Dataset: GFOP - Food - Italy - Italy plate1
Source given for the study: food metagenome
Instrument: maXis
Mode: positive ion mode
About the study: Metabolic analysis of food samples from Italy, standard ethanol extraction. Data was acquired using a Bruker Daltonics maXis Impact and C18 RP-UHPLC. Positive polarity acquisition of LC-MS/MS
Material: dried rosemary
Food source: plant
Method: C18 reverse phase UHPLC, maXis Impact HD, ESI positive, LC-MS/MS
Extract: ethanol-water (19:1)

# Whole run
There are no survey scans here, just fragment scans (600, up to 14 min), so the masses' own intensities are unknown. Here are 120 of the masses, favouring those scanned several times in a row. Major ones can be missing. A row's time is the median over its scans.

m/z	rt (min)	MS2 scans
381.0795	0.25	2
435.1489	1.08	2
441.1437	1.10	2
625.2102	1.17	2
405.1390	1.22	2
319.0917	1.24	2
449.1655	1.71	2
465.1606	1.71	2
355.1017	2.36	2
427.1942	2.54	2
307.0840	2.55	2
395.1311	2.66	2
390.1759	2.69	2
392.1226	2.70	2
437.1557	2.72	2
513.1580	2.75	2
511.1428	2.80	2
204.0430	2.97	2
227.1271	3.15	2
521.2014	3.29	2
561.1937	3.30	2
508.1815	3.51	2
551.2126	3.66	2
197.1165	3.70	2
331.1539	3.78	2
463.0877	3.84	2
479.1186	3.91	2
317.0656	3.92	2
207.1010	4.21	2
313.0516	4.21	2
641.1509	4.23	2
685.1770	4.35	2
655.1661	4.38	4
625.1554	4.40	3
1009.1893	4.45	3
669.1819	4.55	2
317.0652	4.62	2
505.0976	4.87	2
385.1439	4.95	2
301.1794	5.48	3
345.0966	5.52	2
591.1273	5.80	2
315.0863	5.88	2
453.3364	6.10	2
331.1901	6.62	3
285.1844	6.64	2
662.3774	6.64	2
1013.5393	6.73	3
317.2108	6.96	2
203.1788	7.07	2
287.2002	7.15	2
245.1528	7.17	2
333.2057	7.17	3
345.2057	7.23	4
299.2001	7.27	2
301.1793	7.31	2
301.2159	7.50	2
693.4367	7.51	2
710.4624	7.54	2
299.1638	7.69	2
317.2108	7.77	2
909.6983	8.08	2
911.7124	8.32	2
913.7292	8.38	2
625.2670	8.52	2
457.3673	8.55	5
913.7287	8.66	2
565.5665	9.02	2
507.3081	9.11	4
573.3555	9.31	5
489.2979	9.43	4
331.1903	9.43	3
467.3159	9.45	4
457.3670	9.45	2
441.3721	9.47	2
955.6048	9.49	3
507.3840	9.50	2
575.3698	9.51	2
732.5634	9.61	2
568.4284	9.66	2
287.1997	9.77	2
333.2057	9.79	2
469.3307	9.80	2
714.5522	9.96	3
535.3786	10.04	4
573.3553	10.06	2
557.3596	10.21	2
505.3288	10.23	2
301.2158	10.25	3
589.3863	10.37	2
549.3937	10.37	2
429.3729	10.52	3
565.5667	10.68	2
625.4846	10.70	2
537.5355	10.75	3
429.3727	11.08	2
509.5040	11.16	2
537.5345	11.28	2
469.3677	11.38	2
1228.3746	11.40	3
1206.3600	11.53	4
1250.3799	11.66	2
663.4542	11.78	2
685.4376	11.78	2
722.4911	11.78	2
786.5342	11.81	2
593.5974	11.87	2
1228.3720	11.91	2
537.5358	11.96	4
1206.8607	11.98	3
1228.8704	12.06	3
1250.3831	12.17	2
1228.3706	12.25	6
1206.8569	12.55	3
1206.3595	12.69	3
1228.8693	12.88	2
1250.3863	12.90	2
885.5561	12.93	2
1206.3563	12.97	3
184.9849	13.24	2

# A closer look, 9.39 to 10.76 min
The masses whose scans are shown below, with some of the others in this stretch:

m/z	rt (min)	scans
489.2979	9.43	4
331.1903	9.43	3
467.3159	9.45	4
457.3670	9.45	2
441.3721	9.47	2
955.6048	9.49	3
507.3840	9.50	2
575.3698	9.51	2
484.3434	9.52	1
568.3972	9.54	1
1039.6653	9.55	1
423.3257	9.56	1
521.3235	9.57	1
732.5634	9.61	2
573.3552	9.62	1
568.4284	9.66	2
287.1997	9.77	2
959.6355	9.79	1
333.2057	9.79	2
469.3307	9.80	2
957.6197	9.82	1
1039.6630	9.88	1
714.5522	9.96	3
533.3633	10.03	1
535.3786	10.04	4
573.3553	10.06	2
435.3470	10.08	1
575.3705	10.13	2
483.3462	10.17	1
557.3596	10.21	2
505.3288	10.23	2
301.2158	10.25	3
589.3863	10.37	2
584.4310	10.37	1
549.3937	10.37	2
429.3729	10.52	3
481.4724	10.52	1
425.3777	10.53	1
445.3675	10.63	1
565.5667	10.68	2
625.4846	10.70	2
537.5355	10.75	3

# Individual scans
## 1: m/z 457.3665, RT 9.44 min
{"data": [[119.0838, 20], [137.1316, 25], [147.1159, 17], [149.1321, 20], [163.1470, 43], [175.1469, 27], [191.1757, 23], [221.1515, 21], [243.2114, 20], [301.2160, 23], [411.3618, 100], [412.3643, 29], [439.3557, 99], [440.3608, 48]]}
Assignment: C30H49O3+; most likely C30H48O3 as [M+H]+. No structure assigned. Likely class: Prenol lipids.
Peak assignments:
- m/z 137.1316 C10H17+
- m/z 147.1159 C11H15+
- m/z 149.1321 C11H17+
- m/z 163.1470 C12H19+
- m/z 175.1469 C13H19+
- m/z 221.1515 C14H21O2+
- m/z 301.2160 C20H29O2+
- m/z 411.3618 C29H47O+
- m/z 439.3557 C30H47O2+
Chance of each structure for C30H48O3 [M+H]+:
- 0.20 Betulinic Acid, C=C(C)C1CCC2(C(=O)O)CCC3(C)C(CCC4C5(C)CCC(O)C(C)(C)C5CCC43C)C12
- 0.09 Bryonolic acid, CC1(C(=O)O)CCC2(C)CCC3(C)C4=C(CCC3(C)C2C1)C1(C)CCC(O)C(C)(C)C1CC4
- 0.06 Maprounic acid, CC1(C)CCC2(C(=O)O)CC=C3C(C)(CCC4C3(C)CCC3C(C)(C)C(O)CCC43C)C2C1
- 0.05 Polpunonic acid, CC1C(=O)CCC2C1(C)CCC1C2(C)CCC2(C)C3CC(C)(C(=O)O)CCC3(C)CCC12C
- 0.05 Ursolic acid, CC1CCC2(C(=O)O)CCC3(C)C(=CCC4C5(C)CCC(O)C(C)(C)C5CCC43C)C2C1C
- 0.55 other

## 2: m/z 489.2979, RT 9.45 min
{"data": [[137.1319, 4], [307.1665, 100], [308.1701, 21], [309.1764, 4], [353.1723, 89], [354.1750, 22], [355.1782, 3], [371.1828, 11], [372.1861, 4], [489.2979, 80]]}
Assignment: C30H42NaO4+; most likely C30H42O4 as [M+Na]+. No structure assigned. Another ion of the same compound would help confirm this.

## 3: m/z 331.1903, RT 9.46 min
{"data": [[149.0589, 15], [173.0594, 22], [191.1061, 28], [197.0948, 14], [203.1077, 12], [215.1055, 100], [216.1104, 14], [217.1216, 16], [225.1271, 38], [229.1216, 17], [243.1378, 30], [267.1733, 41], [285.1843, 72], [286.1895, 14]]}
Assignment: Composition C20H27O4+; not identified further. Likely class: Prenol lipids.
Peak assignments:
- m/z 149.0589 C9H9O2+
- m/z 173.0594 C11H9O2+
- m/z 191.1061 C12H15O2+
- m/z 197.0948 C14H13O+
- m/z 215.1055 C14H15O2+
- m/z 217.1216 C14H17O2+
- m/z 225.1271 C16H17O+
- m/z 229.1216 C15H17O2+
- m/z 243.1378 C16H19O2+
- m/z 267.1733 C19H23O+
- m/z 285.1843 C19H25O2+

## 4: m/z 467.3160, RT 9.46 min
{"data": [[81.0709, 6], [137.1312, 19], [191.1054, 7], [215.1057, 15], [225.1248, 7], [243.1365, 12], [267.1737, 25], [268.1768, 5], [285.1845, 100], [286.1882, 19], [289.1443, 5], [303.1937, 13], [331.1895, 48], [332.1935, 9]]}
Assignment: Comes out with scan 2, and the two masses fit one molecule, C30H42O4, as [M+Na]+ there and [M+H]+ here. That would make the ion C30H43O4+.
Peak assignments:
- m/z 137.1312 C10H17+
- m/z 191.1054 C12H15O2+
- m/z 215.1057 C14H15O2+
- m/z 243.1365 C16H19O2+
- m/z 267.1737 C19H23O+
- m/z 285.1845 C19H25O2+
- m/z 303.1937 C19H27O3+
- m/z 331.1895 C20H27O4+

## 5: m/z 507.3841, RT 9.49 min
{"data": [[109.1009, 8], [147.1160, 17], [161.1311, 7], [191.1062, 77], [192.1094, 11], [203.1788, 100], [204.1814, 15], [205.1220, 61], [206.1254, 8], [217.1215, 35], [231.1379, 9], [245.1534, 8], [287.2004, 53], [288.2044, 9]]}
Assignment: Fragments with one fitting formula: 161.1311 C12H17+, 147.1160 C11H15+, 109.1009 C8H13+.

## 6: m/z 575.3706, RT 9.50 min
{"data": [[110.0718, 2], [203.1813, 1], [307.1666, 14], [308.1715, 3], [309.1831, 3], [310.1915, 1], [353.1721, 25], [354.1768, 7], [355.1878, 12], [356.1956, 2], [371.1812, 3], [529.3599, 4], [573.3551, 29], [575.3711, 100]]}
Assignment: C35H52NaO5+; most likely C35H52O5 as [M+Na]+. No structure assigned. Likely class: Prenol lipids.
Peak assignments:
- m/z 309.1831 C21H25O2+
- m/z 371.1812 C20H28NaO5+
- m/z 575.3711 C35H52NaO5+ (precursor)

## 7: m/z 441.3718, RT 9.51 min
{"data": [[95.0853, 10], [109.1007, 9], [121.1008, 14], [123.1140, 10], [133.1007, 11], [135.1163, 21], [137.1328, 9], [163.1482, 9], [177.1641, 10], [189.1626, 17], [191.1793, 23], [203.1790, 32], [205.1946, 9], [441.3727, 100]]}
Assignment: Composition C30H49O2+; not identified further. Likely class: Prenol lipids.
Peak assignments:
- m/z 95.0853 C7H11+
- m/z 109.1007 C8H13+
- m/z 121.1008 C9H13+
- m/z 133.1007 C10H13+
- m/z 135.1163 C10H15+
- m/z 137.1328 C10H17+
- m/z 163.1482 C12H19+
- m/z 177.1641 C13H21+
- m/z 189.1626 C14H21+
- m/z 191.1793 C14H23+
- m/z 203.1790 C15H23+
- m/z 205.1946 C15H25+
- m/z 441.3727 C30H49O2+ (precursor)

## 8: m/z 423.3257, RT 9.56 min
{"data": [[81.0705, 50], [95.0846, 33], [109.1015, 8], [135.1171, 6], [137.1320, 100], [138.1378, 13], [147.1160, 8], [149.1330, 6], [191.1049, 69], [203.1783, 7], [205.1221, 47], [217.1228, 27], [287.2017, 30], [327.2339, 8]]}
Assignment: Tentative composition C29H43O2+.
Peak assignments:
- m/z 81.0705 C6H9+
- m/z 95.0846 C7H11+
- m/z 109.1015 C8H13+
- m/z 135.1171 C10H15+
- m/z 137.1320 C10H17+
- m/z 147.1160 C11H15+
- m/z 191.1049 C12H15O2+
- m/z 203.1783 C15H23+
- m/z 205.1221 C13H17O2+
Chance of each structure:
- 0.10 CC(C)=CCCC(C)=CCCC(C)=CCCC1(C)CCc2c(CO)c(O)c(C)c(C)c2O1 as [M+H-H2O]+
- 0.05 C=C(C)C(C=CC(C)C1CCC2C3C(=O)C=C4CC(O)CCC4(C)C3=CCC12C)CC as [M+H]+
- 0.85 other

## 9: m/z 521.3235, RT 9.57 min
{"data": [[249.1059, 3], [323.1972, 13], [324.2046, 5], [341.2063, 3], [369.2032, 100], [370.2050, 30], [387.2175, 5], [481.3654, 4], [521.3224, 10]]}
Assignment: Tentative composition C31H46NaO5+.
Peak assignments:
- m/z 323.1972 C20H28NaO2+
- m/z 521.3224 C31H46NaO5+ (precursor)

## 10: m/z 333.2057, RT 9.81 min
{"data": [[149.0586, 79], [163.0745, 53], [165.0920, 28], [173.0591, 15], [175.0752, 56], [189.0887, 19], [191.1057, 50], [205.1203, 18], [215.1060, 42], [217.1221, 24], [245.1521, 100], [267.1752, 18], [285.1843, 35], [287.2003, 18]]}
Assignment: Likely Carnosic acid, CC(C)c1cc2c(c(O)c1O)C1(C(=O)O)CCCC(C)(C)C1CC2 or a close isomer (C20H28O4, [M+H]+). Likely class: Prenol lipids.
Peak assignments:
- m/z 149.0586 C9H9O2+
- m/z 163.0745 C10H11O2+
- m/z 173.0591 C11H9O2+
- m/z 175.0752 C11H11O2+
- m/z 191.1057 C12H15O2+
- m/z 205.1203 C13H17O2+
- m/z 215.1060 C14H15O2+
- m/z 217.1221 C14H17O2+
- m/z 245.1521 C16H21O2+
- m/z 285.1843 C19H25O2+
- m/z 287.2003 C19H27O2+
Chance of each structure for C20H28O4 [M+H]+:
- 0.25 Carnosic acid, CC(C)c1cc2c(c(O)c1O)C1(C(=O)O)CCCC(C)(C)C1CC2
- 0.09 CC(C)c1cc(O)c2c(c1O)CCC1C(C)(C)CCCC21C(=O)O
- 0.09 CC(C)c1cc2c(c(O)c1O)C1(OC=O)CCCC(C)(C)C1CC2
- 0.57 other

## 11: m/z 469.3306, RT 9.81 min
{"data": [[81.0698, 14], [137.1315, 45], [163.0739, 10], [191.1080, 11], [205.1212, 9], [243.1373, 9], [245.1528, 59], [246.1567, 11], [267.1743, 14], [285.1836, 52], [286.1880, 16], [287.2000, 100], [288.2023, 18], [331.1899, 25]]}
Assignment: Tentative composition C30H45O4+.
Peak assignments:
- m/z 81.0698 C6H9+
- m/z 137.1315 C10H17+
- m/z 163.0739 C10H11O2+
- m/z 205.1212 C13H17O2+
- m/z 243.1373 C16H19O2+
- m/z 245.1528 C16H21O2+
- m/z 267.1743 C19H23O+
- m/z 285.1836 C19H25O2+
- m/z 287.2000 C19H27O2+
- m/z 331.1899 C20H27O4+
Chance of each structure for C30H44O4 [M+H]+:
- 0.08 CC(C)c1cc2c(c(O)c1O)C1(C(=O)OC3CC4CCC3(C)C4(C)C)CCCC(C)(C)C1CC2 (in silico)
- 0.03 CC(C)c1cc2c(c(O)c1O)C1(C(=O)OC3C4(C)CCC(C4)C3(C)C)CCCC(C)(C)C1CC2 (in silico)
- 0.89 other

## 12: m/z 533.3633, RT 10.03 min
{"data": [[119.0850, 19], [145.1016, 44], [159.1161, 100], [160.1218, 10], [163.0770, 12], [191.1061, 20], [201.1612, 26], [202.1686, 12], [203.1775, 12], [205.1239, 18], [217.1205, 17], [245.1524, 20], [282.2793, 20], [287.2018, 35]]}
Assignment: Fragments with one fitting formula: 159.1161 C12H15+, 119.0850 C9H11+.

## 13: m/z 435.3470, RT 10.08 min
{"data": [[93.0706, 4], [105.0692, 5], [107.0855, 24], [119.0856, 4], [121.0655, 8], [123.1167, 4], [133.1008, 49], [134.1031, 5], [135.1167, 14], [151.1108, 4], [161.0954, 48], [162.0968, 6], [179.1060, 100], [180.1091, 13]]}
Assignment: Tentatively 3-O-palmitoylloliolide, CCCCCCCCCCCCCCCC(=O)OC1CC(C)(C)C2=CC(=O)OC2(C)C1 or a related isomer (C27H46O4, [M+H]+).
Peak assignments:
- m/z 105.0692 C8H9+
- m/z 107.0855 C8H11+
- m/z 123.1167 C9H15+
- m/z 133.1008 C10H13+
- m/z 135.1167 C10H15+
- m/z 161.0954 C11H13O+
- m/z 179.1060 C11H15O2+

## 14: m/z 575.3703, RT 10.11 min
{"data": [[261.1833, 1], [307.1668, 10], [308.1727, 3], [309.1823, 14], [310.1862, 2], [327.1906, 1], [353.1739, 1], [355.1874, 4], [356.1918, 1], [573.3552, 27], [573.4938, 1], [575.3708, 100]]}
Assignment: C35H52NaO5+; most likely C35H52O5 as [M+Na]+. No structure assigned.

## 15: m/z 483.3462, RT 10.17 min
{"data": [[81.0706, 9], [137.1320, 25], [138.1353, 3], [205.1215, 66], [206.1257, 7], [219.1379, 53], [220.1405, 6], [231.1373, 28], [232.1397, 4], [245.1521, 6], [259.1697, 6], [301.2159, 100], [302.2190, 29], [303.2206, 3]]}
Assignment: Tentative composition C31H47O4+.
Peak assignments:
- m/z 137.1320 C10H17+
- m/z 205.1215 C13H17O2+
- m/z 219.1379 C14H19O2+
- m/z 231.1373 C15H19O2+
- m/z 245.1521 C16H21O2+
- m/z 301.2159 C20H29O2+

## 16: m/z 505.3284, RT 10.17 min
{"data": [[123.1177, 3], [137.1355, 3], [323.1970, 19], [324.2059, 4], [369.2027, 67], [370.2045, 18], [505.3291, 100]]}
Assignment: Tentative composition C31H46NaO4+. Another ion of the same compound would help confirm this.
Peak assignments:
- m/z 323.1970 C20H28NaO2+
- m/z 505.3291 C31H46NaO4+ (precursor)

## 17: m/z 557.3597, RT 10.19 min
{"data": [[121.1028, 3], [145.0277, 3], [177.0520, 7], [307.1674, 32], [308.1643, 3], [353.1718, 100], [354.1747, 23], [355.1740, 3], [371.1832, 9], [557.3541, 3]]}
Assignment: Tentative composition C35H50NaO4+. Another ion of the same compound would help confirm this.
Peak assignments:
- m/z 177.0520 C8H10NaO3+
- m/z 307.1674 C21H23O2+
- m/z 557.3541 C35H50NaO4+ (precursor)

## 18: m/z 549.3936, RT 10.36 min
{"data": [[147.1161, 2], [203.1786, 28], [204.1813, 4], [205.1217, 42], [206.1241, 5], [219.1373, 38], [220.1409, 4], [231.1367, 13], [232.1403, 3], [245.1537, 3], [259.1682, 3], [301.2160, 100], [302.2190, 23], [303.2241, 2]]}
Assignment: Tentative composition C36H53O4+. Likely class: Prenol lipids.
Peak assignments:
- m/z 203.1786 C15H23+
- m/z 205.1217 C13H17O2+
- m/z 219.1373 C14H19O2+
- m/z 231.1367 C15H19O2+
- m/z 301.2160 C20H29O2+

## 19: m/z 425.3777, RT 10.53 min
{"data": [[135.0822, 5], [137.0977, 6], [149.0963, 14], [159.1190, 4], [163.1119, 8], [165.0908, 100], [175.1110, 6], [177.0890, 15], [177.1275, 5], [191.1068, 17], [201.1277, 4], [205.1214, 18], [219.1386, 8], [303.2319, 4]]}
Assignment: Fragments with one fitting formula: 163.1119 C11H15O+, 149.0963 C10H13O+.

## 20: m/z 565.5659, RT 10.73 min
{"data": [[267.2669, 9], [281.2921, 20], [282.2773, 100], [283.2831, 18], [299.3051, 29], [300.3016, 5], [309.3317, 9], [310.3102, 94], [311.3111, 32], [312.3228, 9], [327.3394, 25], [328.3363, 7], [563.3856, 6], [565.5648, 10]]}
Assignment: Tentative composition C36H73N2O2+. The call may need more than this one scan.
Peak assignments:
- m/z 267.2669 C18H35O+
- m/z 282.2773 C18H36NO+
- m/z 299.3051 C18H39N2O+
- m/z 310.3102 C20H40NO+
- m/z 565.5648 C36H73N2O2+ (precursor)
Chance of each structure for C36H72N2O2 [M+H]+:
- 0.11 N-[2-(hexadecanoylamino)ethyl]octadecanamide, CCCCCCCCCCCCCCCCCC(=O)NCCNC(=O)CCCCCCCCCCCCCCC
- 0.05 CCCCCCCCCCCCCCCC(=O)NCCN(CC)C(=O)CCCCCCCCCCCCCCC (in silico)
- 0.84 other

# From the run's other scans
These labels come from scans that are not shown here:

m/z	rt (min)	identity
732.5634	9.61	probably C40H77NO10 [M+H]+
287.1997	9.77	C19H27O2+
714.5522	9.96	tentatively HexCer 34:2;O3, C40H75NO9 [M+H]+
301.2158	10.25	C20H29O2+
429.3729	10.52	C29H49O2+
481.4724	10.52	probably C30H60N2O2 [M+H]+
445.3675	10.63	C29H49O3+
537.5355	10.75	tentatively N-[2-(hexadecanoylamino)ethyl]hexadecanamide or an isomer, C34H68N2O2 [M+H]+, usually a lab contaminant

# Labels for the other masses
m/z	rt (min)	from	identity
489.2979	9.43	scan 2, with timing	probably [M+Na]+ of the molecule that gives 467.3159 (C30H42O4)
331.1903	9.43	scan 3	C20H27O4+
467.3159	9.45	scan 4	probably C30H42O4 [M+H]+
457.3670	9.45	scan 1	probably C30H48O3 [M+H]+
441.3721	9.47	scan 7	C30H49O2+
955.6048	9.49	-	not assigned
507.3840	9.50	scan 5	not assigned
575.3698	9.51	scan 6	probably C35H52O5 [M+Na]+
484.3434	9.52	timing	probably [M+NH4]+ of the molecule that gives 467.3159 (C30H42O4)
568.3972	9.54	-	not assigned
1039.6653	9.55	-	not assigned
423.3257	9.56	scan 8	tentatively C29H43O2+
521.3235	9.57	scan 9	tentatively C31H46NaO5+
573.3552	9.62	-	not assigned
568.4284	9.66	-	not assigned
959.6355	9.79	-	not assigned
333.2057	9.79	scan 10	likely Carnosic acid or an isomer, C20H28O4 [M+H]+
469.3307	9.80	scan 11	tentatively C30H45O4+
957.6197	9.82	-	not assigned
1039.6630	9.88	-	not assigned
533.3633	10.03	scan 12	not assigned
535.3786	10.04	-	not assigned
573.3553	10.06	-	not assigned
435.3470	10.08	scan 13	tentatively 3-O-palmitoylloliolide or an isomer, C27H46O4 [M+H]+
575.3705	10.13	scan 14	probably C35H52O5 [M+Na]+
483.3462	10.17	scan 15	tentatively C31H47O4+
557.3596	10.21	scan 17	tentatively C35H50NaO4+
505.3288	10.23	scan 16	tentatively C31H46NaO4+
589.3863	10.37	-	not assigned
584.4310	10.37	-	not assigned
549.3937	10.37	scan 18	tentatively C36H53O4+
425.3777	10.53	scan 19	not assigned
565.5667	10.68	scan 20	tentatively C36H73N2O2+
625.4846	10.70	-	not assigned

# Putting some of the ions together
- At 9.45 min, 3 masses probably come from one molecule, C30H42O4: 467.3159 [M+H]+, 489.2979 [M+Na]+ and 484.3434 [M+NH4]+.